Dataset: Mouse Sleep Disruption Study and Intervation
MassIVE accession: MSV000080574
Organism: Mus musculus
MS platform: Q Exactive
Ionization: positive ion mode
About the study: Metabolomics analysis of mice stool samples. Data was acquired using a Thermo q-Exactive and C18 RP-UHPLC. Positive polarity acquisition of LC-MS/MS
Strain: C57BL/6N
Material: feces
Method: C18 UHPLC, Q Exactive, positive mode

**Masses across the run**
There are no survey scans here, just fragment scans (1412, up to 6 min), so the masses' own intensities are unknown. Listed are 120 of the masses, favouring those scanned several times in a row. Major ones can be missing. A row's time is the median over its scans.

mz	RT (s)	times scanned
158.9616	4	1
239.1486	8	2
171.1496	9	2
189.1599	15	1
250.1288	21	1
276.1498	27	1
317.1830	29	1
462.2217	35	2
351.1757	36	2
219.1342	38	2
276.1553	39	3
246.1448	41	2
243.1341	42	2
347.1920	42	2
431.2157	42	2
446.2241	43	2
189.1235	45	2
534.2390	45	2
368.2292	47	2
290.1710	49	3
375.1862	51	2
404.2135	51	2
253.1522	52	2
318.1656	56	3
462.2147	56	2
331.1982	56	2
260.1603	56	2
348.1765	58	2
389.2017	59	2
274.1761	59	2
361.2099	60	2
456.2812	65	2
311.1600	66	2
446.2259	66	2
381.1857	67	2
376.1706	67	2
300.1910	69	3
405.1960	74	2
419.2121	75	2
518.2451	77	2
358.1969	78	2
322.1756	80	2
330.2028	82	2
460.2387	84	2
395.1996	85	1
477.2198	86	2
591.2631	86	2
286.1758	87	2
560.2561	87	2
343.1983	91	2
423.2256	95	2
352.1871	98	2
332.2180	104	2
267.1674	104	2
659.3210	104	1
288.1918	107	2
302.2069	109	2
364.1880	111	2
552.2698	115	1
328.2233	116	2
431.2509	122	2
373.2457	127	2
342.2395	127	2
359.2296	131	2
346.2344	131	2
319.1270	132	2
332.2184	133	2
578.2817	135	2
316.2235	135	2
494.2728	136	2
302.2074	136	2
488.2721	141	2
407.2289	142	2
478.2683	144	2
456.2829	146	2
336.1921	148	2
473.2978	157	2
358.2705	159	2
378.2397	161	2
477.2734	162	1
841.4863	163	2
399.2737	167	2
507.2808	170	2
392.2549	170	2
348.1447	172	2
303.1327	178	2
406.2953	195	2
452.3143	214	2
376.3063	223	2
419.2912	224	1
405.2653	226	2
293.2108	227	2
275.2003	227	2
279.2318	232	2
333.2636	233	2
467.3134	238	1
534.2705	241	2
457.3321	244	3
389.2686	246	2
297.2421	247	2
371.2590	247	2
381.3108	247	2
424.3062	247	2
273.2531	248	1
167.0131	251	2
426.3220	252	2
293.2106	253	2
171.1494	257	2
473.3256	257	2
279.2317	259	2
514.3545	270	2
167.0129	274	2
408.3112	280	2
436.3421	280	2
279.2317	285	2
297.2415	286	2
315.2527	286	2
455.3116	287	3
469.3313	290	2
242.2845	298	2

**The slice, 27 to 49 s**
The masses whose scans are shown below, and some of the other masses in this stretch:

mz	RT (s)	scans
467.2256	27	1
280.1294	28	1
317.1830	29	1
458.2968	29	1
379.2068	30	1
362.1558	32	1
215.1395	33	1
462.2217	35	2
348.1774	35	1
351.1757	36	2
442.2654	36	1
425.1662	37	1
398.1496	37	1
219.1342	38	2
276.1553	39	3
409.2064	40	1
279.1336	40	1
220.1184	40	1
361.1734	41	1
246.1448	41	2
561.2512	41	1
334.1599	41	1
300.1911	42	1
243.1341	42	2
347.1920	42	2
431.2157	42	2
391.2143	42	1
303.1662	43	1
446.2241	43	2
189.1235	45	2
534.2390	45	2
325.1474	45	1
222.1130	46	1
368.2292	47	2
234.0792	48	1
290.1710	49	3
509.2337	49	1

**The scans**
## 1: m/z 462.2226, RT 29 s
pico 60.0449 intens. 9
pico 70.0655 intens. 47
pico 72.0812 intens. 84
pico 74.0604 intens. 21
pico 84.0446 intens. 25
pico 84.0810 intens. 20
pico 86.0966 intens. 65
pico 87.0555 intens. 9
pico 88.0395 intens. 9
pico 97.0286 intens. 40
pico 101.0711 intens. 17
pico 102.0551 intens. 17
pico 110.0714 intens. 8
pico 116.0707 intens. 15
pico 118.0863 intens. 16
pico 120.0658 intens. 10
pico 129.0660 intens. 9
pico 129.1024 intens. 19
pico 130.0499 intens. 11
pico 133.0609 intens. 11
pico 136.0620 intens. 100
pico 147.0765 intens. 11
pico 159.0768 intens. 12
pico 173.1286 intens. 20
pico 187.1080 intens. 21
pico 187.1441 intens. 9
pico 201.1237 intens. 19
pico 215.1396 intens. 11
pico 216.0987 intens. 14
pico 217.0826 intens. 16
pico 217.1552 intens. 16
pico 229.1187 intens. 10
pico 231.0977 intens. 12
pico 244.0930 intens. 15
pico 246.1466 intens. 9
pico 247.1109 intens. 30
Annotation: Best ion formula, uncertain: C18H32N5O9+. Confidence 0.72.
Assigned peaks: 244.0930 C9H14N3O5+; 231.0977 C9H15N2O5+; 229.1187 C10H17N2O4+; 217.1552 C10H21N2O3+; 217.0826 C8H13N2O5+; 216.0987 C8H14N3O4+; 215.1396 C10H19N2O3+; 201.1237 C9H17N2O3+; 187.1441 C9H19N2O2+; 187.1080 C8H15N2O3+; 173.1286 C8H17N2O2+; 159.0768 C6H11N2O3+; 147.0765 C5H11N2O3+; 136.0620 C5H6N5+; 133.0609 C4H9N2O3+; 130.0499 C5H8NO3+; 129.1024 C6H13N2O+; 129.0660 C5H9N2O2+; 118.0863 C5H12NO2+; 116.0707 C5H10NO2+; 110.0714 C5H8N3+; 102.0551 C4H8NO2+; 101.0711 C4H9N2O+; 97.0286 C5H5O2+; 88.0395 C3H6NO2+; 87.0555 C3H7N2O+; 86.0966 C5H12N+; 84.0810 C5H10N+; 84.0446 C4H6NO+; 74.0604 C3H8NO+; 72.0812 C4H10N+; 70.0655 C4H8N+; 60.0449 C2H6NO+

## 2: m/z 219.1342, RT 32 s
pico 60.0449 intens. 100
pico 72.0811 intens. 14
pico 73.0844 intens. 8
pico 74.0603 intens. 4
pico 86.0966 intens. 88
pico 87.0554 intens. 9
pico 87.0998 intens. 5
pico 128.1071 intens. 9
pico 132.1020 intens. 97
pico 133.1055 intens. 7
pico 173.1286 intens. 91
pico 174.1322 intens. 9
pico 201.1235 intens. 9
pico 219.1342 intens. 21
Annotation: Level 2: Serylleucine | C9H18N2O4 | [M+H]+ | CC(C)CC(NC(=O)C(N)CO)C(=O)O The spectrum does not separate it from Ser-Ile (CCC(C)C(NC(=O)C(N)CO)C(=O)O).
Assigned peaks: 219.1342 C9H19N2O4+ (precursor); 201.1235 C9H17N2O3+ loss of H2O; 173.1286 C8H17N2O2+ loss of CH2O2; 132.1020 C6H14NO2+ loss of C3H5NO2; 128.1071 C7H14NO+ loss of C2H5NO3; 87.0554 C3H7N2O+; 86.0966 C5H12N+; 74.0603 C3H8NO+; 72.0811 C4H10N+; 60.0449 C2H6NO+

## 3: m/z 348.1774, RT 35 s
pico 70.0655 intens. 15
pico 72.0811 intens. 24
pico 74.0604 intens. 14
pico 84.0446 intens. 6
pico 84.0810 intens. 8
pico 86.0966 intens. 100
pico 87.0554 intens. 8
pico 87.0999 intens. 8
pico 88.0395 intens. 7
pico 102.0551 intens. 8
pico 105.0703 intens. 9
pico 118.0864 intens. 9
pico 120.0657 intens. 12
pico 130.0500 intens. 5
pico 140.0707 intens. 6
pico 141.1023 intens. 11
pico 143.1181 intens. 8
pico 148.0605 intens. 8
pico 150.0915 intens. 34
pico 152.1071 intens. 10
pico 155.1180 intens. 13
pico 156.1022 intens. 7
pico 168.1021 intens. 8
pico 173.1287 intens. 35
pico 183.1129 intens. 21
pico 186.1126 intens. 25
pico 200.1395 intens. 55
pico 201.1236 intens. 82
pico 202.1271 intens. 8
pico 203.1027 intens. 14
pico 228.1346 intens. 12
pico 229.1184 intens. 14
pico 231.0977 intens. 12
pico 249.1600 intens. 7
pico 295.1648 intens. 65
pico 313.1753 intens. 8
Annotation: C14H26N3O7+; most likely C14H25N3O7 as [M+H]+. No structure assigned. This scan alone may not settle the call. Confidence 0.91.
Chance of each structure for C14H25N3O7 [M+H]+: 0.13 Leu-Ser-Glu, CC(C)CC(N)C(=O)NC(CO)C(=O)NC(CCC(=O)O)C(=O)O; 0.87 not listed
Assigned peaks: 231.0977 C9H15N2O5+; 229.1184 C10H17N2O4+; 228.1346 C10H18N3O3+; 203.1027 C8H15N2O4+; 201.1236 C9H17N2O3+; 200.1395 C9H18N3O2+; 186.1126 C9H16NO3+; 183.1129 C9H15N2O2+; 173.1287 C8H17N2O2+; 168.1021 C9H14NO2+; 156.1022 C8H14NO2+; 155.1180 C8H15N2O+; 152.1071 C9H14NO+; 150.0915 C9H12NO+; 148.0605 C5H10NO4+; 143.1181 C7H15N2O+; 141.1023 C7H13N2O+; 140.0707 C7H10NO2+; 130.0500 C5H8NO3+; 118.0864 C5H12NO2+; 105.0703 C8H9+; 102.0551 C4H8NO2+; 88.0395 C3H6NO2+; 87.0554 C3H7N2O+; 86.0966 C5H12N+; 84.0810 C5H10N+; 84.0446 C4H6NO+; 74.0604 C3H8NO+; 72.0811 C4H10N+; 70.0655 C4H8N+

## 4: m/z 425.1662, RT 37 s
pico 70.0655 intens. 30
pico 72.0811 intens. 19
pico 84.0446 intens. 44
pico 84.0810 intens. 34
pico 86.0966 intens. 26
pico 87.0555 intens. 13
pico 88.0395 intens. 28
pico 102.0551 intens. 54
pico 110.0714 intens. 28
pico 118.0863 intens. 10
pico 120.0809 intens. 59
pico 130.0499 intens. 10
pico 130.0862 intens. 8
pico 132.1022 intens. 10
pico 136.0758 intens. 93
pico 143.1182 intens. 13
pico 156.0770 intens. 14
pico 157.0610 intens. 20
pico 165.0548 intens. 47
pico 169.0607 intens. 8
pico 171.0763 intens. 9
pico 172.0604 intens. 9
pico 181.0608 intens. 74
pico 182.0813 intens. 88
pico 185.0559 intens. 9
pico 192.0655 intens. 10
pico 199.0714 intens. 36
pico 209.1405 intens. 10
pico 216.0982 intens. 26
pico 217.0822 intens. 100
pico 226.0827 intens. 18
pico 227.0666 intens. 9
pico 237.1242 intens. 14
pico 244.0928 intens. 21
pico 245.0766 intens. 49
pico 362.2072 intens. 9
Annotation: [M+H]+ of C18H24N4O8; a weak lead is Asn-Glu-Tyr, NC(=O)CC(N)C(=O)NC(CCC(=O)O)C(=O)NC(Cc1ccc(O)cc1)C(=O)O or something close to it. Confidence 0.52.
Chance of each structure for C18H24N4O8 [M+H]+: 0.39 Asn-Glu-Tyr, NC(=O)CC(N)C(=O)NC(CCC(=O)O)C(=O)NC(Cc1ccc(O)cc1)C(=O)O; 0.61 not listed
Assigned peaks: 245.0766 C9H13N2O6+; 244.0928 C9H14N3O5+; 237.1242 C12H17N2O3+; 227.0666 C9H11N2O5+; 226.0827 C9H12N3O4+; 217.0822 C8H13N2O5+; 216.0982 C8H14N3O4+; 209.1405 C10H17N4O+; 199.0714 C8H11N2O4+; 192.0655 C10H10NO3+; 185.0559 C7H9N2O4+; 182.0813 C9H12NO3+; 181.0608 C8H9N2O3+; 172.0604 C7H10NO4+; 171.0763 C7H11N2O3+; 169.0607 C7H9N2O3+; 165.0548 C9H9O3+; 157.0610 C6H9N2O3+; 156.0770 C6H10N3O2+; 143.1182 C7H15N2O+; 136.0758 C8H10NO+; 132.1022 C6H14NO2+; 130.0862 C6H12NO2+; 130.0499 C5H8NO3+; 118.0863 C5H12NO2+; 110.0714 C5H8N3+; 102.0551 C4H8NO2+; 88.0395 C3H6NO2+; 87.0555 C3H7N2O+; 86.0966 C5H12N+; 84.0810 C5H10N+; 84.0446 C4H6NO+; 72.0811 C4H10N+; 70.0655 C4H8N+

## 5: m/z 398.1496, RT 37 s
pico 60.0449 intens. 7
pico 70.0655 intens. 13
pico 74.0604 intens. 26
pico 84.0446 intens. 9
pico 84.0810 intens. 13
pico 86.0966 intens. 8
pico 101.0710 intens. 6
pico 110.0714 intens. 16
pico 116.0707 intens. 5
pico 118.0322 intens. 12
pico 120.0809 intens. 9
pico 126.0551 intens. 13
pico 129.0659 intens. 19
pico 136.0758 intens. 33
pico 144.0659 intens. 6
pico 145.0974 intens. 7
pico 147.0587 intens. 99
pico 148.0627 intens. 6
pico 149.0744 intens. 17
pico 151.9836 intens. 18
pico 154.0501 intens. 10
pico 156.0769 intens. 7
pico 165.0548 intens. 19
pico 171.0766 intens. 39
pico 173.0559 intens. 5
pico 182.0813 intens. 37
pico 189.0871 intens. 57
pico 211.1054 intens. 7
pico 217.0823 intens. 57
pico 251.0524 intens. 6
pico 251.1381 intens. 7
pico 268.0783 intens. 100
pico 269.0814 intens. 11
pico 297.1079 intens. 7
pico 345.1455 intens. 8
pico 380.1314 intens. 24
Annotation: Low-mass fragments fit 144.0659 C6H10NO3+, 116.0707 C5H10NO2+, 101.0710 C4H9N2O+, 86.0966 C5H12N+, 84.0810 C5H10N+, 84.0446 C4H6NO+, 74.0604 C3H8NO+, 70.0655 C4H8N+, 60.0449 C2H6NO+.

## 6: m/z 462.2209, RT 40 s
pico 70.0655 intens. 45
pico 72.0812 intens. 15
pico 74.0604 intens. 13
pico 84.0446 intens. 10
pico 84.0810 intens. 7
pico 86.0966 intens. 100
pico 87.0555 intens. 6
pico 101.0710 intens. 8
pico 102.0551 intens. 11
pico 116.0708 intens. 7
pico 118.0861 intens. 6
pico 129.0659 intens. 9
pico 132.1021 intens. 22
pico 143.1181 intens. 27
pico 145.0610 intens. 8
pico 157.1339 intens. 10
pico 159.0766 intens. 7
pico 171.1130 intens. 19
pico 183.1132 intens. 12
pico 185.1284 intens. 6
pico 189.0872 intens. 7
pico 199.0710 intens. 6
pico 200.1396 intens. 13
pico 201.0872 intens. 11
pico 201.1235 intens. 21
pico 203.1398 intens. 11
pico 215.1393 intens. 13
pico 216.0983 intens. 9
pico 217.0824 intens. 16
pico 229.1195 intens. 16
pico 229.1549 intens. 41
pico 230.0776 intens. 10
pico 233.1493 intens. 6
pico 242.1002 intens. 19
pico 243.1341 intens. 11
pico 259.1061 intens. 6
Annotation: Best ion formula, uncertain: C18H32N5O9+. This scan alone may not settle the call. Confidence 0.57.
Assigned peaks: 243.1341 C11H19N2O4+; 233.1493 C10H21N2O4+; 230.0776 C8H12N3O5+; 229.1549 C11H21N2O3+; 229.1195 C10H17N2O4+; 217.0824 C8H13N2O5+; 216.0983 C8H14N3O4+; 215.1393 C10H19N2O3+; 203.1398 C9H19N2O3+; 201.1235 C9H17N2O3+; 201.0872 C8H13N2O4+; 200.1396 C9H18N3O2+; 199.0710 C8H11N2O4+; 189.0872 C7H13N2O4+; 185.1284 C9H17N2O2+; 183.1132 C9H15N2O2+; 171.1130 C8H15N2O2+; 159.0766 C6H11N2O3+; 157.1339 C8H17N2O+; 145.0610 C5H9N2O3+; 143.1181 C7H15N2O+; 132.1021 C6H14NO2+; 129.0659 C5H9N2O2+; 118.0861 C5H12NO2+; 116.0708 C5H10NO2+; 102.0551 C4H8NO2+; 101.0710 C4H9N2O+; 87.0555 C3H7N2O+; 86.0966 C5H12N+; 84.0810 C5H10N+; 84.0446 C4H6NO+; 74.0604 C3H8NO+; 72.0812 C4H10N+; 70.0655 C4H8N+

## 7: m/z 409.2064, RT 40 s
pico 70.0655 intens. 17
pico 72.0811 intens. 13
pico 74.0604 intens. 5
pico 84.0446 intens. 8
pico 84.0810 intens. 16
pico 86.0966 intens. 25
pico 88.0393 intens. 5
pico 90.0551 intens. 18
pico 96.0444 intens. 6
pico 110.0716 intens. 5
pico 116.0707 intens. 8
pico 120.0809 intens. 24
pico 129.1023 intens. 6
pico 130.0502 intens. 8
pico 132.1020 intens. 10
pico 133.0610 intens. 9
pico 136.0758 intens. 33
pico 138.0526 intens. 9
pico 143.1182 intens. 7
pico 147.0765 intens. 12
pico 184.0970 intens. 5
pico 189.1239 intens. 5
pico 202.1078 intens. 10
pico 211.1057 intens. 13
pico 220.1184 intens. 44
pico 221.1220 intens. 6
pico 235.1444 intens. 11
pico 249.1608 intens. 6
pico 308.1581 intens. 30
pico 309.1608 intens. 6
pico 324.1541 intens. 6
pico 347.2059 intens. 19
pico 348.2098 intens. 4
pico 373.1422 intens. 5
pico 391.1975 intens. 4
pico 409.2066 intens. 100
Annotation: Losses from the precursor: H2O to 391.1975. Low-mass fragments fit 130.0502 C5H8NO3+, 116.0707 C5H10NO2+, 90.0551 C3H8NO2+, 88.0393 C3H6NO2+, 86.0966 C5H12N+, 84.0810 C5H10N+, 84.0446 C4H6NO+, 74.0604 C3H8NO+, 72.0811 C4H10N+, 70.0655 C4H8N+.

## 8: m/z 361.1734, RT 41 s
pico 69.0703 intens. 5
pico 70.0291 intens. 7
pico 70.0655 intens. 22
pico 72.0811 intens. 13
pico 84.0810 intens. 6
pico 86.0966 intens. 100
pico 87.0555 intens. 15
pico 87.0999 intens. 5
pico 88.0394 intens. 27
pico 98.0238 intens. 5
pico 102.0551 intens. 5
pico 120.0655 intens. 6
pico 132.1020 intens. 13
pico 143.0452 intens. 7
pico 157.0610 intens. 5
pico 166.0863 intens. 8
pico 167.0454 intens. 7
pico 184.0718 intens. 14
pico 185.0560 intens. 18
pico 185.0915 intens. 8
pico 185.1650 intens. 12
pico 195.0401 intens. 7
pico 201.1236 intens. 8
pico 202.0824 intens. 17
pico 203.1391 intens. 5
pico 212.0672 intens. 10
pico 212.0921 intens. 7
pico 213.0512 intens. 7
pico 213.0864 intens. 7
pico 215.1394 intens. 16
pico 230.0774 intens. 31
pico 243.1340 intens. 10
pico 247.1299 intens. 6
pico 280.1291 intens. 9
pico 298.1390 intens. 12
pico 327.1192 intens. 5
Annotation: [M+H]+ of C14H24N4O7; a weak lead is Asn-Asp-Ile, CCC(C)C(NC(=O)C(CC(=O)O)NC(=O)C(N)CC(N)=O)C(=O)O or something close to it. Confidence 0.52.
Chance of each structure for C14H24N4O7 [M+H]+: 0.31 Asn-Asp-Ile, CCC(C)C(NC(=O)C(CC(=O)O)NC(=O)C(N)CC(N)=O)C(=O)O; 0.06 Asn-Asp-Leu, CC(C)CC(NC(=O)C(CC(=O)O)NC(=O)C(N)CC(N)=O)C(=O)O; 0.63 not listed
Assigned peaks: 298.1390 C13H20N3O5+ loss of CH5NO2; 280.1291 C13H18N3O4+; 247.1299 C10H19N2O5+; 243.1340 C11H19N2O4+; 230.0774 C8H12N3O5+; 215.1394 C10H19N2O3+; 213.0864 C9H13N2O4+; 213.0512 C8H9N2O5+; 212.0921 C10H14NO4+; 212.0672 C8H10N3O4+; 203.1391 C9H19N2O3+; 202.0824 C7H12N3O4+; 201.1236 C9H17N2O3+; 195.0401 C8H7N2O4+; 185.1650 C10H21N2O+; 185.0915 C8H13N2O3+; 185.0560 C7H9N2O4+; 184.0718 C7H10N3O3+; 167.0454 C7H7N2O3+; 166.0863 C9H12NO2+; 157.0610 C6H9N2O3+; 143.0452 C5H7N2O3+; 132.1020 C6H14NO2+; 102.0551 C4H8NO2+; 98.0238 C4H4NO2+; 88.0394 C3H6NO2+; 87.0555 C3H7N2O+; 86.0966 C5H12N+; 84.0810 C5H10N+; 72.0811 C4H10N+; 70.0655 C4H8N+; 70.0291 C3H4NO+; 69.0703 C5H9+

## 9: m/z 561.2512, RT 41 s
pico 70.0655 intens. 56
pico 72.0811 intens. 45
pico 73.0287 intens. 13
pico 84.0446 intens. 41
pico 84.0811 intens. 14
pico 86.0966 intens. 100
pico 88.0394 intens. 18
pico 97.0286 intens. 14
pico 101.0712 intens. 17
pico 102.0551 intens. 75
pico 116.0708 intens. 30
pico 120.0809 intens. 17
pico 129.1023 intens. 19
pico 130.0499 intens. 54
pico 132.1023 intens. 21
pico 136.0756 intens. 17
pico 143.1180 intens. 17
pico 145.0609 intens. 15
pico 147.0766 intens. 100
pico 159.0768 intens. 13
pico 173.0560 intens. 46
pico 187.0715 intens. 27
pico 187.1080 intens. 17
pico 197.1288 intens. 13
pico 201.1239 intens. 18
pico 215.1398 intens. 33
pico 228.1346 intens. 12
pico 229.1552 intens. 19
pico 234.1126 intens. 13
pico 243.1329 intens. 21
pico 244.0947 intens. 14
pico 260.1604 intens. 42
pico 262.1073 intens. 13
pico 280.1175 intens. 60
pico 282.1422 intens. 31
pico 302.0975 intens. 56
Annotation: [M+H]+ of C22H36N6O11; a weak lead is CC(C)CC(NC(=O)C(CCC(=O)O)NC(=O)CNC(=O)C(N)CCC(=O)O)C(=O)NC(CC(=O)O)C(N)=O or something close to it. Confidence 0.50.
Assigned peaks: 302.0975 C11H16N3O7+; 282.1422 C8H20N5O6+; 260.1604 C11H22N3O4+; 234.1126 C13H16NO3+; 229.1552 C11H21N2O3+; 228.1346 C10H18N3O3+; 215.1398 C10H19N2O3+; 201.1239 C9H17N2O3+; 197.1288 C10H17N2O2+; 187.1080 C8H15N2O3+; 159.0768 C6H11N2O3+; 147.0766 C5H11N2O3+; 145.0609 C5H9N2O3+; 143.1180 C7H15N2O+; 136.0756 C8H10NO+; 132.1023 C6H14NO2+; 130.0499 C5H8NO3+; 129.1023 C6H13N2O+; 116.0708 C5H10NO2+; 102.0551 C4H8NO2+; 101.0712 C4H9N2O+; 97.0286 C5H5O2+; 88.0394 C3H6NO2+; 86.0966 C5H12N+; 84.0811 C5H10N+; 84.0446 C4H6NO+; 73.0287 C3H5O2+; 72.0811 C4H10N+; 70.0655 C4H8N+

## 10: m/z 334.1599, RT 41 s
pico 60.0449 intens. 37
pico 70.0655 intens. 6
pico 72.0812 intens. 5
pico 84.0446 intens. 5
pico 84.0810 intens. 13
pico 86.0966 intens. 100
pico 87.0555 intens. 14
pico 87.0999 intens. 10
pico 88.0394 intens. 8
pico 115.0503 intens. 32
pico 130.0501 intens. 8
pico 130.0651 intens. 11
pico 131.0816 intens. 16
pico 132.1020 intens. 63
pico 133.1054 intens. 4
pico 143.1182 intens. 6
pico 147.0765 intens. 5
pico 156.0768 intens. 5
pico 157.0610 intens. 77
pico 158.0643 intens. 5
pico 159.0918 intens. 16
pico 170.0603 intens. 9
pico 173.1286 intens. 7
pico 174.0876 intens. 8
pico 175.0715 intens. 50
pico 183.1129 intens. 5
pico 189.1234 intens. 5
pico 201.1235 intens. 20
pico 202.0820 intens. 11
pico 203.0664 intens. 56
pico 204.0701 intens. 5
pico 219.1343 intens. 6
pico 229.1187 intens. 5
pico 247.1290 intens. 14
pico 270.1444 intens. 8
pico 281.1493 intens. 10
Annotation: C13H24N3O7+; most likely C13H23N3O7 as [M+H]+. No structure assigned. Confidence 0.99.
Chance of each structure for C13H23N3O7 [M+H]+: 0.06 Ser-Asp-Leu, CC(C)CC(NC(=O)C(CC(=O)O)NC(=O)C(N)CO)C(=O)O; 0.05 Ser-Asp-Ile, CCC(C)C(NC(=O)C(CC(=O)O)NC(=O)C(N)CO)C(=O)O; 0.89 not listed
Assigned peaks: 270.1444 C12H20N3O4+ loss of CH2O2 + H2O; 247.1290 C10H19N2O5+ loss of C3H5NO2; 229.1187 C10H17N2O4+; 219.1343 C9H19N2O4+; 203.0664 C7H11N2O5+; 202.0820 C7H12N3O4+; 201.1235 C9H17N2O3+; 189.1234 C8H17N2O3+; 183.1129 C9H15N2O2+; 175.0715 C6H11N2O4+; 174.0876 C6H12N3O3+; 173.1286 C8H17N2O2+; 170.0603 C11H8NO+; 159.0918 C10H11N2+; 157.0610 C6H9N2O3+; 156.0768 C6H10N3O2+; 147.0765 C5H11N2O3+; 143.1182 C7H15N2O+; 132.1020 C6H14NO2+; 131.0816 C5H11N2O2+; 130.0651 C9H8N+; 130.0501 C5H8NO3+; 115.0503 C4H7N2O2+; 88.0394 C3H6NO2+; 87.0555 C3H7N2O+; 86.0966 C5H12N+; 84.0810 C5H10N+; 84.0446 C4H6NO+; 72.0812 C4H10N+; 70.0655 C4H8N+; 60.0449 C2H6NO+

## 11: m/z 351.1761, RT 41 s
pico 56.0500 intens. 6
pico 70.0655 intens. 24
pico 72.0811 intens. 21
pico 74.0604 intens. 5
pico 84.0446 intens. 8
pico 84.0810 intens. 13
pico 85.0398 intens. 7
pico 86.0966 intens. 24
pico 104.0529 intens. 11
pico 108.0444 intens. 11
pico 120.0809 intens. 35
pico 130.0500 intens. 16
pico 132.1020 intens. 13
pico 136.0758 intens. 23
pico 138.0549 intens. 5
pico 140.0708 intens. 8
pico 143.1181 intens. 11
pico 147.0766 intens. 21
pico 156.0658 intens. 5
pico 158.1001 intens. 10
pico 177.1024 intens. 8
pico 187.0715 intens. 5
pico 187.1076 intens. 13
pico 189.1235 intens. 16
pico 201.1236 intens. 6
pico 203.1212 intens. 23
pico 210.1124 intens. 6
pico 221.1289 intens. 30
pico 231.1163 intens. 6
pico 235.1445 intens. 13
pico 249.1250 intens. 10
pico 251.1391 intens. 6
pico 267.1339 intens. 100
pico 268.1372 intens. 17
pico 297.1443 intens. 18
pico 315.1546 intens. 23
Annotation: C14H27N2O8+; most likely C14H26N2O8 as [M+H]+. No structure assigned. Confidence 0.85.
Chance of each structure for C14H26N2O8 [M+H]+: 0.10 CC(C)CC(NC(=O)CNCC(=O)C(O)C(O)C(O)CO)C(=O)O (in silico); 0.03 CCC(C)C(NC(=O)CNCC(=O)C(O)C(O)C(O)CO)C(=O)O (in silico); 0.87 not listed
Assigned peaks: 315.1546 C14H23N2O6+ loss of 2 H2O; 297.1443 C14H21N2O5+ loss of 3 H2O; 267.1339 C13H19N2O4+; 251.1391 C13H19N2O3+; 249.1250 C13H17N2O3+; 235.1445 C13H19N2O2+; 221.1289 C12H17N2O2+; 210.1124 C11H16NO3+; 201.1236 C9H17N2O3+; 189.1235 C8H17N2O3+; 187.1076 C8H15N2O3+; 187.0715 C7H11N2O4+; 177.1024 C10H13N2O+; 156.0658 C7H10NO3+; 147.0766 C5H11N2O3+; 143.1181 C7H15N2O+; 140.0708 C7H10NO2+; 138.0549 C7H8NO2+; 136.0758 C8H10NO+; 132.1020 C6H14NO2+; 130.0500 C5H8NO3+; 108.0444 C6H6NO+; 86.0966 C5H12N+; 85.0398 C3H5N2O+; 84.0810 C5H10N+; 84.0446 C4H6NO+; 74.0604 C3H8NO+; 72.0811 C4H10N+; 70.0655 C4H8N+; 56.0500 C3H6N+

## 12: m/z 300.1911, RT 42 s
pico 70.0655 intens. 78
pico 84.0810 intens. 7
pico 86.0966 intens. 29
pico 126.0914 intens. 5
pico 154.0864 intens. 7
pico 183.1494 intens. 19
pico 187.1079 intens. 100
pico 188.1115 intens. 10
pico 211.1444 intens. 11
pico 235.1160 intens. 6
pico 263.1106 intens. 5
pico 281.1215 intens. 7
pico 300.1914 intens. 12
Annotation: C14H26N3O4+; most likely C14H25N3O4 as [M+H]+. No structure assigned. Confidence 0.98.
Chance of each structure for C14H25N3O4 [M+H]+: 0.16 Ile-Pro-Ala, CCC(C)C(N)C(=O)N1CCCC1C(=O)NC(C)C(=O)O; 0.11 Leu-Pro-Ala, CC(C)CC(N)C(=O)N1CCCC1C(=O)NC(C)C(=O)O; 0.73 not listed
Assigned peaks: 300.1914 C14H26N3O4+ (precursor); 211.1444 C11H19N2O2+ loss of C3H7NO2; 187.1079 C8H15N2O3+; 183.1494 C10H19N2O+; 154.0864 C8H12NO2+; 126.0914 C7H12NO+; 86.0966 C5H12N+; 84.0810 C5H10N+; 70.0655 C4H8N+

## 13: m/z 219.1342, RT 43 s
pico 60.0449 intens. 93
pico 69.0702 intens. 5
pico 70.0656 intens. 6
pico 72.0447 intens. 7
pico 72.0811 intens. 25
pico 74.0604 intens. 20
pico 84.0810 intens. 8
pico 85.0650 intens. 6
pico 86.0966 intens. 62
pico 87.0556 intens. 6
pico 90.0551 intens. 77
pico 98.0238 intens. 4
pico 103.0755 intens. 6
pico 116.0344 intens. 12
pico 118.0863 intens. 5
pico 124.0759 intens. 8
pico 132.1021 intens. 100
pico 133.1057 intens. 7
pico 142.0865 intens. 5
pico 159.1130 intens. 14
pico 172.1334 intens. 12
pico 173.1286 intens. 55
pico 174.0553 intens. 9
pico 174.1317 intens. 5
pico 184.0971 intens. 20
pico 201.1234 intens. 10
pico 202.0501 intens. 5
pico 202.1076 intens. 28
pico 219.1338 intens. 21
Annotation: [M+H]+ of C9H18N2O4; a weak lead is Serylleucine, CC(C)CC(NC(=O)C(N)CO)C(=O)O or something close to it. Confidence 0.64. Class: Carboxylic acids and derivatives.
Chance of each structure for C9H18N2O4 [M+H]+: 0.20 Serylleucine, CC(C)CC(NC(=O)C(N)CO)C(=O)O; 0.19 Ser-Ile, CCC(C)C(NC(=O)C(N)CO)C(=O)O; 0.61 not listed
Assigned peaks: 219.1338 C9H19N2O4+ (precursor); 202.1076 C9H16NO4+ loss of NH3; 201.1234 C9H17N2O3+ loss of H2O; 184.0971 C9H14NO3+ loss of H2O + NH3; 173.1286 C8H17N2O2+ loss of CH2O2; 159.1130 C7H15N2O2+ loss of C2H4O2; 142.0865 C7H12NO2+ loss of C2H7NO2; 132.1021 C6H14NO2+ loss of C3H5NO2; 124.0759 C7H10NO+; 118.0863 C5H12NO2+; 116.0344 C4H6NO3+; 103.0755 C5H11O2+; 98.0238 C4H4NO2+; 90.0551 C3H8NO2+; 87.0556 C3H7N2O+; 86.0966 C5H12N+; 85.0650 C5H9O+; 84.0810 C5H10N+; 74.0604 C3H8NO+; 72.0811 C4H10N+; 72.0447 C3H6NO+; 70.0656 C4H8N+; 69.0702 C5H9+; 60.0449 C2H6NO+

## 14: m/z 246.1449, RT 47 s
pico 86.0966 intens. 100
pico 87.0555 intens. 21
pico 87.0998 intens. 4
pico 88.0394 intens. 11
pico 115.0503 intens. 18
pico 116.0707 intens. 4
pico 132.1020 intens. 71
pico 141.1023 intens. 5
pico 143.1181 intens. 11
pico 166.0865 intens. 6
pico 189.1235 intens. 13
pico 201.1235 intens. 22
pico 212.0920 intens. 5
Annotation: C10H20N3O4+; most likely C10H19N3O4 as [M+H]+. No structure assigned. Confidence 0.97. Class: Carboxylic acids and derivatives.
Chance of each structure for C10H19N3O4 [M+H]+: 0.12 Asn-Leu, CC(C)CC(NC(=O)C(N)CC(N)=O)C(=O)O; 0.04 Asparaginyl-Isoleucine, CCC(C)C(NC(=O)C(N)CC(N)=O)C(=O)O; 0.84 not listed
Assigned peaks: 201.1235 C9H17N2O3+ loss of CH3NO; 189.1235 C8H17N2O3+ loss of C2H3NO; 166.0865 C9H12NO2+; 143.1181 C7H15N2O+; 141.1023 C7H13N2O+; 132.1020 C6H14NO2+; 116.0707 C5H10NO2+; 115.0503 C4H7N2O2+; 88.0394 C3H6NO2+; 87.0555 C3H7N2O+; 86.0966 C5H12N+

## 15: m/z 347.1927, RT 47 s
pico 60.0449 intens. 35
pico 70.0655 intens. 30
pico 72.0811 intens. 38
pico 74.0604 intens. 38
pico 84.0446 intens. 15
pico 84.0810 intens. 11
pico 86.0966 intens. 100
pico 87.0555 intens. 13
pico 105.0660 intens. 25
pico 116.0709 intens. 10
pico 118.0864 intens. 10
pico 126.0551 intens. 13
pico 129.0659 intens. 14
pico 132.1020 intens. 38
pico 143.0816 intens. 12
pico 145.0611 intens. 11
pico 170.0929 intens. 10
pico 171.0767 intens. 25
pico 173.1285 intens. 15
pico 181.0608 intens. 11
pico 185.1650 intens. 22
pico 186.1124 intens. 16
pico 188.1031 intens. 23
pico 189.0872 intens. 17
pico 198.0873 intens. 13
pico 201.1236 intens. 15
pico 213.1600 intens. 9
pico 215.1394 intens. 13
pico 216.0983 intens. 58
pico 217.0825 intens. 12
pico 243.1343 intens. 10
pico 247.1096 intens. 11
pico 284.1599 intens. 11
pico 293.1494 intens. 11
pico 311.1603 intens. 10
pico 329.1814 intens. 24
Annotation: [M+H]+ of C14H26N4O6; a weak lead is Ser-Gln-Ile, CCC(C)C(NC(=O)C(CCC(N)=O)NC(=O)C(N)CO)C(=O)O or something close to it. Confidence 0.51.
Chance of each structure for C14H26N4O6 [M+H]+: 0.12 Ser-Gln-Ile, CCC(C)C(NC(=O)C(CCC(N)=O)NC(=O)C(N)CO)C(=O)O; 0.05 Gln-Ser-Ile, CCC(C)C(NC(=O)C(CO)NC(=O)C(N)CCC(N)=O)C(=O)O; 0.04 Ser-Gln-Leu, CC(C)CC(NC(=O)C(CCC(N)=O)NC(=O)C(N)CO)C(=O)O; 0.03 Gln-Ser-Leu, CC(C)CC(NC(=O)C(CO)NC(=O)C(N)CCC(N)=O)C(=O)O; 0.76 not listed
Assigned peaks: 329.1814 C14H25N4O5+ loss of H2O; 284.1599 C13H22N3O4+ loss of CH5NO2; 247.1096 C13H15N2O3+; 243.1343 C11H19N2O4+; 217.0825 C8H13N2O5+; 216.0983 C8H14N3O4+; 215.1394 C10H19N2O3+; 213.1600 C11H21N2O2+; 201.1236 C9H17N2O3+; 198.0873 C8H12N3O3+; 189.0872 C7H13N2O4+; 188.1031 C7H14N3O3+; 186.1124 C9H16NO3+; 185.1650 C10H21N2O+; 181.0608 C8H9N2O3+; 173.1285 C8H17N2O2+; 171.0767 C7H11N2O3+; 170.0929 C7H12N3O2+; 145.0611 C5H9N2O3+; 143.0816 C6H11N2O2+; 132.1020 C6H14NO2+; 129.0659 C5H9N2O2+; 126.0551 C6H8NO2+; 118.0864 C5H12NO2+; 116.0709 C5H10NO2+; 105.0660 C3H9N2O2+; 87.0555 C3H7N2O+; 86.0966 C5H12N+; 84.0810 C5H10N+; 84.0446 C4H6NO+; 74.0604 C3H8NO+; 72.0811 C4H10N+; 70.0655 C4H8N+; 60.0449 C2H6NO+

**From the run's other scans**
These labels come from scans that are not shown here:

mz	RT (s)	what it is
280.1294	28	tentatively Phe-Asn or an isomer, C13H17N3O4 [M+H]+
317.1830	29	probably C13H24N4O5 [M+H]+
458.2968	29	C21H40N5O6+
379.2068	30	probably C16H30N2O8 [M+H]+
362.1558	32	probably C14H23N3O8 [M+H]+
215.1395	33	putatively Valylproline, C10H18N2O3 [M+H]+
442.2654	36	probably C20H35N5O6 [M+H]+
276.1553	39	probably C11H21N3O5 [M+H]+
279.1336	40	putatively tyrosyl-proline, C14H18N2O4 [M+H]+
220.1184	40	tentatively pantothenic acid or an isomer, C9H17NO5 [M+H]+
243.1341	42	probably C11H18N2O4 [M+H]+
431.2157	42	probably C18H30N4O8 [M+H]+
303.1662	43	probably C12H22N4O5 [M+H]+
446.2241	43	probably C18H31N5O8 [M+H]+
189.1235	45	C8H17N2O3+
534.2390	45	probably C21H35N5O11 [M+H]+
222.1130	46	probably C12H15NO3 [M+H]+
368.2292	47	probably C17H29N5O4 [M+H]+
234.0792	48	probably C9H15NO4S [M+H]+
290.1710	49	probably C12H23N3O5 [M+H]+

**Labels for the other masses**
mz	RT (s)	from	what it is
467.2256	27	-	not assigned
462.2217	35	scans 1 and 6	tentatively C18H32N5O9+
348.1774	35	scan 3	probably C14H25N3O7 [M+H]+
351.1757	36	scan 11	probably C14H26N2O8 [M+H]+
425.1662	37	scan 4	tentatively Asn-Glu-Tyr or an isomer, C18H24N4O8 [M+H]+
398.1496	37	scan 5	not assigned
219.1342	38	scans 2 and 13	putatively Serylleucine or an isomer, C9H18N2O4 [M+H]+
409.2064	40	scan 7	not assigned
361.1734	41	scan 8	tentatively Asn-Asp-Ile or an isomer, C14H24N4O7 [M+H]+
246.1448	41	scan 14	probably C10H19N3O4 [M+H]+
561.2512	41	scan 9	tentatively CC(C)CC(NC(=O)C(CCC(=O)O)NC(=O)CNC(=O)C(N)CCC(=O)O)C(=O)NC(CC(=O)O)C(N)=O or an isomer, C22H36N6O11 [M+H]+
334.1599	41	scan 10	probably C13H23N3O7 [M+H]+
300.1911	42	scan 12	probably C14H25N3O4 [M+H]+
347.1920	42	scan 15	tentatively Ser-Gln-Ile or an isomer, C14H26N4O6 [M+H]+
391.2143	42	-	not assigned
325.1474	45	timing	probably [M+Na]+ of the molecule that gives 303.1662 (C12H22N4O5)
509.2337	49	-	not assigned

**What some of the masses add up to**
- At 43 s, 2 masses probably come from one molecule, C12H22N4O5: 303.1662 [M+H]+ and 325.1474 [M+Na]+.